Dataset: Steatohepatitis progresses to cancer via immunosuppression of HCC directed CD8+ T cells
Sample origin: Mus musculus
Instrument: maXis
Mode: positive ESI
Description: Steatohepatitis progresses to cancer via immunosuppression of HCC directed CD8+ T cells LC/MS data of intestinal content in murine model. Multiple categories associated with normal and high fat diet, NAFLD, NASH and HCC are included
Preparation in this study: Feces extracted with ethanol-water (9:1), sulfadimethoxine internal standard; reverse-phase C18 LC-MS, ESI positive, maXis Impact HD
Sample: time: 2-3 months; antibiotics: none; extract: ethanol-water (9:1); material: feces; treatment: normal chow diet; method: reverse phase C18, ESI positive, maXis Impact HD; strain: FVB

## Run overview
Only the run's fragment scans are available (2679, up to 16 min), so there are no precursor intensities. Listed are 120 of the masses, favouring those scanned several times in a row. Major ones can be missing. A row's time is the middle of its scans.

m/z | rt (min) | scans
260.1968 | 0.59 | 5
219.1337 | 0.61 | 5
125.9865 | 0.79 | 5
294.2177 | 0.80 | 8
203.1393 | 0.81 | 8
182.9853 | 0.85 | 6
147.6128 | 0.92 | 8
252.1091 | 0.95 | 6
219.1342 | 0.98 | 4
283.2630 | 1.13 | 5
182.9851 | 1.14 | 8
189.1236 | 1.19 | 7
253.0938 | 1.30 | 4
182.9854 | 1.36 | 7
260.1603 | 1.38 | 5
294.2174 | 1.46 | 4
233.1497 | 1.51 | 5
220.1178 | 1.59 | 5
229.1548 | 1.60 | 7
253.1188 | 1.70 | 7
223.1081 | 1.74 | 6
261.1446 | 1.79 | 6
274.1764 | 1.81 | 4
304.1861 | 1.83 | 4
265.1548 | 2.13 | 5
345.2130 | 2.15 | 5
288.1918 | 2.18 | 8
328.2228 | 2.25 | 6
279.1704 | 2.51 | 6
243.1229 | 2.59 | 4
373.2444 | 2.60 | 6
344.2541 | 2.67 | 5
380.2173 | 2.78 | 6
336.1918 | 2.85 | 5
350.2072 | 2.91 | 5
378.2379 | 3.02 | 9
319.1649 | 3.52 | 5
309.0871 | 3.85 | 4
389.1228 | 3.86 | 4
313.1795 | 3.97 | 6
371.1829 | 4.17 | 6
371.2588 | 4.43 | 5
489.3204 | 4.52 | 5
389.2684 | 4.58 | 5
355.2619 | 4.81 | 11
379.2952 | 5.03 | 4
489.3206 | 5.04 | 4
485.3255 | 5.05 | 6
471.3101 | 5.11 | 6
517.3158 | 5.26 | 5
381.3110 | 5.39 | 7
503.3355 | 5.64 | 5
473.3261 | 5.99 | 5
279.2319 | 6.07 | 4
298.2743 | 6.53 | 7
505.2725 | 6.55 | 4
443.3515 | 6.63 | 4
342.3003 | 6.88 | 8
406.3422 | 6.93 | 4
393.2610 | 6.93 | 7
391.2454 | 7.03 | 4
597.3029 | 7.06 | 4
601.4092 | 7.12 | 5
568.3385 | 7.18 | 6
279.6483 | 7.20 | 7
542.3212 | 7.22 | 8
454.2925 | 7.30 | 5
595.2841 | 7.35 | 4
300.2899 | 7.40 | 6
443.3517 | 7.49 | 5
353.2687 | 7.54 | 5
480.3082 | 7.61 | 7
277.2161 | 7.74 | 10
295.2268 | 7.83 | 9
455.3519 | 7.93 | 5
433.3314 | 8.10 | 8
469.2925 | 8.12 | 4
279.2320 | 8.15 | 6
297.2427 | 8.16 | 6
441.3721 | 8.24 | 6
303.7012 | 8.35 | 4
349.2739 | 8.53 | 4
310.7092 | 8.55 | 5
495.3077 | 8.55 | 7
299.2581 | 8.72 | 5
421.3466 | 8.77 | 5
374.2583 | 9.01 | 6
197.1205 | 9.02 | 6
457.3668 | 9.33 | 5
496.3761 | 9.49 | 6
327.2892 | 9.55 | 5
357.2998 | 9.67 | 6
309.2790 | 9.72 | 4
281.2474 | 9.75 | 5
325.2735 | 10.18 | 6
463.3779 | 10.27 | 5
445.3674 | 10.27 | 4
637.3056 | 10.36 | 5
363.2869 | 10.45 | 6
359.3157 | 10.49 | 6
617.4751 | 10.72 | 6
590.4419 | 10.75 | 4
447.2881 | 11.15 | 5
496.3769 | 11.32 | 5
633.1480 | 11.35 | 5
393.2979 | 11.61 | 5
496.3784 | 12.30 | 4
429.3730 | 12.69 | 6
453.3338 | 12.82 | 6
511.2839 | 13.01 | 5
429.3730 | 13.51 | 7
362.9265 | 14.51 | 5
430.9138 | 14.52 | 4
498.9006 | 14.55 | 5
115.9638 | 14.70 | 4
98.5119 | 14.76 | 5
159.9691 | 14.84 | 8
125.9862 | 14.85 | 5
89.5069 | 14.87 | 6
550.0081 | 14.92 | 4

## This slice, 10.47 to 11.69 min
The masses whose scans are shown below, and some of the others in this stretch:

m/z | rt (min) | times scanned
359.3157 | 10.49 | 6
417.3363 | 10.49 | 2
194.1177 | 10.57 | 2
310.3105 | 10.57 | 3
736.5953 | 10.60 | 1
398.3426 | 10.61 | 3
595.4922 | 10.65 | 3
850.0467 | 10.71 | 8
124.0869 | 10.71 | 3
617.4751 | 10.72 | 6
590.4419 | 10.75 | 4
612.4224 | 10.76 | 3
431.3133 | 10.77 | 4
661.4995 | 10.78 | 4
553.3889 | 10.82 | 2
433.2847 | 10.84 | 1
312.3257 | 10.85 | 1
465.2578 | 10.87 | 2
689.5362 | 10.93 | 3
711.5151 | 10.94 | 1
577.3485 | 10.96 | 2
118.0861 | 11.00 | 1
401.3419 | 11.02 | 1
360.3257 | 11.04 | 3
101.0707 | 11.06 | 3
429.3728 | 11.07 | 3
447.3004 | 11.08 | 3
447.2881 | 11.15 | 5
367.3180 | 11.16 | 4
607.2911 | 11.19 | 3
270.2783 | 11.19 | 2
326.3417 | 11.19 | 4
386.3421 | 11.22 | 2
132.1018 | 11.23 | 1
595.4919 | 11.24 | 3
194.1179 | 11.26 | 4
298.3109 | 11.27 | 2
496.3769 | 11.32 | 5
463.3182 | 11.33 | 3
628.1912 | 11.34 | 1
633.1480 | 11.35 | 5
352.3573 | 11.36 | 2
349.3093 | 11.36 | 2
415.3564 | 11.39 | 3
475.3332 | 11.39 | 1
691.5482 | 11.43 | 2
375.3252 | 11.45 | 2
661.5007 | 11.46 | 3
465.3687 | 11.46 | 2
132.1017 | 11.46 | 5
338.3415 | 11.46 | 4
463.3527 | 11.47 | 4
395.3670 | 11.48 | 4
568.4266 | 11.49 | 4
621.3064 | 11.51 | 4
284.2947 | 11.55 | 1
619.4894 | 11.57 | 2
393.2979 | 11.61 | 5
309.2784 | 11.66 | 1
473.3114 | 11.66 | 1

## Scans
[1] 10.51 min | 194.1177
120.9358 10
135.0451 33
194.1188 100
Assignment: The ion is C11H16NO2+. A better scan would help confirm this.

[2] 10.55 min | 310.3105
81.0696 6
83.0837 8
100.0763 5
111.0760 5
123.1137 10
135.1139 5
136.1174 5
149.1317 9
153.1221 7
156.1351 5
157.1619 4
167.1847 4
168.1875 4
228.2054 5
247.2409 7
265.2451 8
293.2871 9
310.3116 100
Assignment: The ion is C20H40NO+.

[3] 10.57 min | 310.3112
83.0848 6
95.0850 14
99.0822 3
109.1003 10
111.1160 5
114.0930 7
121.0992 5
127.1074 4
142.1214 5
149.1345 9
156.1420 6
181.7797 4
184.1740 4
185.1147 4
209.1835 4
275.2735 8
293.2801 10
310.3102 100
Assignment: Likely the lipid FA 20:1 amide (C20H39NO, [M+H]+).

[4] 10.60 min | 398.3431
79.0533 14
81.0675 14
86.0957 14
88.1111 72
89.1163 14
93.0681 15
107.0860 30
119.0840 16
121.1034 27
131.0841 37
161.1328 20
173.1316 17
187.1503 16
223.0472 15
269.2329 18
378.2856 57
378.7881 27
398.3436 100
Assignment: The ion is C27H44NO+. A better scan would help confirm this.

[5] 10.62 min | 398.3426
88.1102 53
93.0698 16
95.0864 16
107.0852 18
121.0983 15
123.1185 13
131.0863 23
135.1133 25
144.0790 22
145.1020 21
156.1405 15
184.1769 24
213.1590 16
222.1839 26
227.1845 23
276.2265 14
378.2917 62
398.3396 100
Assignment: The ion is C27H44NO+. A better scan would help confirm this. Much of the strong signal is not assigned to this ion.

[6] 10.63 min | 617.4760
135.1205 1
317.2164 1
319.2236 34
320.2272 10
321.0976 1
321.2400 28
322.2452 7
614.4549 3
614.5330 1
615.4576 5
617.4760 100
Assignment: Likely formula C36H66O6 ([M+Na]+, ion C36H66NaO6+). (p = 0.75).
Assigned peaks: 617.4760: C36H66NaO6+ precursor; 321.2400: C18H34NaO3+; 319.2236: C18H32NaO3+

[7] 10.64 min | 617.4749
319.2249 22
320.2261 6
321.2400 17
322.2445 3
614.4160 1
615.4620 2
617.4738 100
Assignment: Likely formula C36H66O6 ([M+Na]+, ion C36H66NaO6+). (p = 0.77).
Assigned peaks: 617.4738: C36H66NaO6+ precursor; 321.2400: C18H34NaO3+

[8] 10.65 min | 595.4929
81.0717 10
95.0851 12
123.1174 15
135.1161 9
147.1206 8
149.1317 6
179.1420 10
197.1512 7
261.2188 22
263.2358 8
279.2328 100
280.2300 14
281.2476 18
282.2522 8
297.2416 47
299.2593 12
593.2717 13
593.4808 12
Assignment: Elutes with scan 6, and together they fit one molecule, C36H66O6, as [M+Na]+ there and [M+H]+ here. That would make the ion C36H67O6+.
Possible structures for C36H66O6 [M+H]+ (probability): CCCCCCC(O)CC1OC1CCCCCCCC(=O)OC(CC=CCCCCCCCC(=O)O)CCCCCC (0.07); other (0.93)
Assigned peaks: 297.2416: C18H33O3+; 281.2476: C18H33O2+; 279.2328: C18H31O2+; 263.2358: C18H31O+; 179.1420: C12H19O+; 149.1317: C11H17+; 135.1161: C10H15+; 123.1174: C9H15+; 95.0851: C7H11+

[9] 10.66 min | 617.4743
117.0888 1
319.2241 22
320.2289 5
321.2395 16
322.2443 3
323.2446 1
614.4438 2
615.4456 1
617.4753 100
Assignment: Likely formula C36H66O6 ([M+Na]+, ion C36H66NaO6+). (p = 0.77).
Assigned peaks: 617.4753: C36H66NaO6+ precursor; 321.2395: C18H34NaO3+; 319.2241: C18H32NaO3+

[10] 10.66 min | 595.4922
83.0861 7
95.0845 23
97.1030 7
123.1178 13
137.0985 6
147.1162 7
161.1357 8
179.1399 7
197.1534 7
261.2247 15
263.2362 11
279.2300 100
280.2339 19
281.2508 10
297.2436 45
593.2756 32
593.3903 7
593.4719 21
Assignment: Appears at about the same time as scan 6, and the two masses fit one molecule, C36H66O6, as [M+Na]+ there and [M+H]+ here. That would make the ion C36H67O6+.

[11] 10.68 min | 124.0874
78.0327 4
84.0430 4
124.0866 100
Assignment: Tentative composition C6H10N3+. A better scan would help confirm this.

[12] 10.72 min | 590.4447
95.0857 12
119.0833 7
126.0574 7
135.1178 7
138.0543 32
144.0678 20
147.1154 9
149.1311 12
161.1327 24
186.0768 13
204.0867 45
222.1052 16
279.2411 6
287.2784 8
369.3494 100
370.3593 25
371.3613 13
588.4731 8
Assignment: [M+H]+ of C35H59NO6; best candidate, uncertain: CC(=O)NC1C(OC2CCC3(C)C(=CCC4C3CCC3(C)C(C(C)CCCC(C)C)CCC43)C2)OC(CO)C(O)C1O. A better scan would help confirm this. (p = 0.64).
Possible structures for C35H59NO6 [M+H]+ (probability): CC(=O)NC1C(OC2CCC3(C)C(=CCC4C3CCC3(C)C(C(C)CCCC(C)C)CCC43)C2)OC(CO)C(O)C1O (0.64); other (0.36)
Assigned peaks: 370.3593: C27H46+•; 369.3494: C27H45+; 204.0867: C8H14NO5+; 186.0768: C8H12NO4+; 161.1327: C12H17+; 138.0543: C7H8NO2+; 95.0857: C7H11+

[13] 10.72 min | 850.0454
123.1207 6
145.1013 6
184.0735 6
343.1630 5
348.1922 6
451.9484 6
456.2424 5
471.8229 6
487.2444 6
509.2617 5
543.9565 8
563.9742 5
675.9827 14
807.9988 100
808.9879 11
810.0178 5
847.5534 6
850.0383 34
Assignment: Mass differences fit C3H6 to 807.9988. Fragments with one fitting formula: 145.1013 C11H13+.

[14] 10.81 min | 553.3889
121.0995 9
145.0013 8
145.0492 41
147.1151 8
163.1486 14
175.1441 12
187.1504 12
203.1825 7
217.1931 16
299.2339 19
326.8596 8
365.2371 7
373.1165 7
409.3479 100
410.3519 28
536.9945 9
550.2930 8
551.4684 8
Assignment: The ion is C35H53O5+. (p = 0.91).
Possible structures for C35H52O5 [M+H]+ (probability): Rehmannic acid, CC=C(C)C(=O)OC1CC(C)(C)CC2C3=CCC4C5(C)CCC(=O)C(C)(C)C5CCC4(C)C3(C)CCC12C(=O)O (0.10); other (0.90)
Assigned peaks: 409.3479: C29H45O+; 163.1486: C12H19+; 145.0492: C6H9O4+

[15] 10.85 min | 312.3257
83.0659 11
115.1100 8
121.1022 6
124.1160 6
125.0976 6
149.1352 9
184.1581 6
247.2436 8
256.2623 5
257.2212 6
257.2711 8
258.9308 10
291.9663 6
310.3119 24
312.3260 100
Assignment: Tentative composition C20H42NO+. A better scan would help confirm this.

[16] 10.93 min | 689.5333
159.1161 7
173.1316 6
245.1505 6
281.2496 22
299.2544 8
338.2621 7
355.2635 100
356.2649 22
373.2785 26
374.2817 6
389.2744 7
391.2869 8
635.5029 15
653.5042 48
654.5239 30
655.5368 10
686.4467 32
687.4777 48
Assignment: The ion is C42H73O7+. A better scan would help confirm this.

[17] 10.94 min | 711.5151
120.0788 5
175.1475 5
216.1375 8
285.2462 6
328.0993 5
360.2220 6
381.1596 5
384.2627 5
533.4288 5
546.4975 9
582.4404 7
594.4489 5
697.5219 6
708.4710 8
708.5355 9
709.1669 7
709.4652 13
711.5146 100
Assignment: Tentative composition C42H72NaO7+. Another ion of the same compound would help confirm this.

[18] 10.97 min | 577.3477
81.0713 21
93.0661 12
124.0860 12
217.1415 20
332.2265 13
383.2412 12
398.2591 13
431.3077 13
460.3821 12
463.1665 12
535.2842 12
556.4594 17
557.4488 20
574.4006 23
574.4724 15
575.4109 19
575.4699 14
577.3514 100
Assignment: Tentative composition C34H50NaO6+. Another ion of the same compound would help confirm this.

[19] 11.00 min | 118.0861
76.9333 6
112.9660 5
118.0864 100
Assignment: Tentative composition C5H12NO2+. A better scan would help confirm this.

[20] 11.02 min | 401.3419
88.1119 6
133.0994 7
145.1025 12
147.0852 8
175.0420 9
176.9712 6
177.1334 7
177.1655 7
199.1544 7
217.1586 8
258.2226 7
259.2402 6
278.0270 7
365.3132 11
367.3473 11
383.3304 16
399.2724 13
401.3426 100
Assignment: Tentative composition C27H45O2+.

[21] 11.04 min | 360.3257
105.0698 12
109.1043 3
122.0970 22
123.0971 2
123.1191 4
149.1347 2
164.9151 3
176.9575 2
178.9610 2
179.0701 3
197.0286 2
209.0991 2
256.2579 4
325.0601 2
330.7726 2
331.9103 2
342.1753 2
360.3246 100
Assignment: [M+H]+ of C24H41NO; probably C16 0 N-Acyl 2-phenylethylamine, CCCCCCCCCCCCCCCC(=O)NCCc1ccccc1 or a near isomer. (p = 0.75).
Possible structures for C24H41NO [M+H]+ (probability): C16 0 N-Acyl 2-phenylethylamine, CCCCCCCCCCCCCCCC(=O)NCCc1ccccc1 (0.43); other (0.57)
Assigned peaks: 360.3246: C24H42NO+ precursor; 122.0970: C8H12N+; 105.0698: C8H9+

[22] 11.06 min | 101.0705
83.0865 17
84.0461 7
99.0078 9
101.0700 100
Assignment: Tentative composition C4H9N2O+. A better scan would help confirm this.

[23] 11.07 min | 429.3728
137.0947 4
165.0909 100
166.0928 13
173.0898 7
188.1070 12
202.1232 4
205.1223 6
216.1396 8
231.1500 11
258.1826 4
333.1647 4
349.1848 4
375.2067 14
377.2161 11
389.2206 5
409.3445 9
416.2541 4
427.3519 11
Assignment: The ion is C29H49O2+. (p = 0.91).
Assigned peaks: 205.1223: C13H17O2+; 165.0909: C10H13O2+

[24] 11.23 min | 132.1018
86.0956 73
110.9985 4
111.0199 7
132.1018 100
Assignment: Likely formula C6H13NO2 ([M+H]+, ion C6H14NO2+). (p = 0.95).
Assigned peaks: 132.1018: C6H14NO2+ precursor; 86.0956: C5H12N+

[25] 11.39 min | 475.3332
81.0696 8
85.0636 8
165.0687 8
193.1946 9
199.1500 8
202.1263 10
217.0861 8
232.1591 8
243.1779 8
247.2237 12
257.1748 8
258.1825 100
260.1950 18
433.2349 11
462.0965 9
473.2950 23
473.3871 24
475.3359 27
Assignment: Fragments with one fitting formula: 81.0696 C6H9+.

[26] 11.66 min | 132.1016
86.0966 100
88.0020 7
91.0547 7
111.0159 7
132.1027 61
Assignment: Likely formula C6H13NO2 ([M+H]+, ion C6H14NO2+). (p = 0.95).
Possible structures for C6H13NO2 [M+H]+ (probability): Leucine, CC(C)CC(N)C(=O)O (0.36); Isoleucine, CCC(C)C(N)C(=O)O (0.03); other (0.61)
Assigned peaks: 132.1027: C6H14NO2+ precursor; 86.0966: C5H12N+

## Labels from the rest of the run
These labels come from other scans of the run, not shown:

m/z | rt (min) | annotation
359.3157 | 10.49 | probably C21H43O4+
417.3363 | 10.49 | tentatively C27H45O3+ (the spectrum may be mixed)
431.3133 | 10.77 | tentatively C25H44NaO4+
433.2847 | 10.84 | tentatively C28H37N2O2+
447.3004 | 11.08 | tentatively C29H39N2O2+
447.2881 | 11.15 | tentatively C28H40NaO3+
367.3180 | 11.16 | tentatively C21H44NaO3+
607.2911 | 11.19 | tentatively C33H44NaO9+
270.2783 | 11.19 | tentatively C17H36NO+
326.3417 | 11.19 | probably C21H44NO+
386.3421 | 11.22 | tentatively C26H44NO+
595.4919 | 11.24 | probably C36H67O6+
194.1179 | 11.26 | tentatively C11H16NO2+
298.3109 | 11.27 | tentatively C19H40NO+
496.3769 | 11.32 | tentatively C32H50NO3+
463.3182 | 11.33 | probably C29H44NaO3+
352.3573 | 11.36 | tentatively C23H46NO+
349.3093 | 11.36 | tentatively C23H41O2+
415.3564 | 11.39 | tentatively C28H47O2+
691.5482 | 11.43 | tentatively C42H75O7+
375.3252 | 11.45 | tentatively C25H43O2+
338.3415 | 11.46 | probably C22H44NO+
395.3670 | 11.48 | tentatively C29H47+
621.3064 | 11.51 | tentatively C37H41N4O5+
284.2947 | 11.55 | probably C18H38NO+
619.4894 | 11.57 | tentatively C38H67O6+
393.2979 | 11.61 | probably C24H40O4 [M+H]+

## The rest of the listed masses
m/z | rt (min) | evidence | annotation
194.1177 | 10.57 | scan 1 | probably C11H16NO2+
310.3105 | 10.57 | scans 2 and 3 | likely FA 20:1 amide, C20H39NO [M+H]+
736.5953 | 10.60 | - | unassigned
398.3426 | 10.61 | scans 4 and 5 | probably C27H44NO+
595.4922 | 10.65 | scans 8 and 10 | probably C36H66O6 [M+H]+
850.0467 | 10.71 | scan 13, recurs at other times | unassigned (perhaps background, or a peak's tail)
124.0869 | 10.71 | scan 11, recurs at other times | tentatively C6H10N3+ (perhaps background, or a peak's tail)
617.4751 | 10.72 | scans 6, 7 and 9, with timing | probably [M+Na]+ of the molecule that gives 595.4922 (C36H66O6)
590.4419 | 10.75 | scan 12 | tentatively CC(=O)NC1C(OC2CCC3(C)C(=CCC4C3CCC3(C)C(C(C)CCCC(C)C)CCC43)C2)OC(CO)C(O)C1O, C35H59NO6 [M+H]+
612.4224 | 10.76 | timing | probably [M+Na]+ of the molecule that gives 590.4419 (C35H59NO6)
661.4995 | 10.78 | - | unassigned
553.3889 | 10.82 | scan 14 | C35H53O5+
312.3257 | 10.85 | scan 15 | tentatively C20H42NO+
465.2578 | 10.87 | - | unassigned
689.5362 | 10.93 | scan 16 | probably C42H73O7+
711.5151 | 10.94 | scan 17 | tentatively C42H72NaO7+
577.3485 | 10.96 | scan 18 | tentatively C34H50NaO6+
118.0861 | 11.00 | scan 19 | tentatively C5H12NO2+
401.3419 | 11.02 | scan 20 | tentatively C27H45O2+
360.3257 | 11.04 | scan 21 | likely C16 0 N-Acyl 2-phenylethylamine or an isomer, C24H41NO [M+H]+
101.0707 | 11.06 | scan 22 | tentatively C4H9N2O+
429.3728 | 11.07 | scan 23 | C29H49O2+
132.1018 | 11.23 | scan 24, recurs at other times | probably C6H13NO2 [M+H]+ (perhaps background, or a peak's tail)
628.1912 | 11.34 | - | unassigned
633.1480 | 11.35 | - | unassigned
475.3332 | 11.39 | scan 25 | unassigned
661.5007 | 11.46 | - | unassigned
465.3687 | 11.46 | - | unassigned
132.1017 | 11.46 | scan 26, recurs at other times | probably C6H13NO2 [M+H]+ (perhaps background, or a peak's tail)
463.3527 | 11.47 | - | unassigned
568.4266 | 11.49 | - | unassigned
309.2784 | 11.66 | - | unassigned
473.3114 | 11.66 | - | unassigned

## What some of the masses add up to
- At 10.65 min, 2 masses probably come from one molecule, C36H66O6: 595.4922 [M+H]+ and 617.4751 [M+Na]+.
- At 10.75 min, 2 masses probably come from one molecule, tentatively CC(=O)NC1C(OC2CCC3(C)C(=CCC4C3CCC3(C)C(C(C)CCCC(C)C)CCC43)C2)OC(CO)C(O)C1O (C35H59NO6): 590.4419 [M+H]+ and 612.4224 [M+Na]+.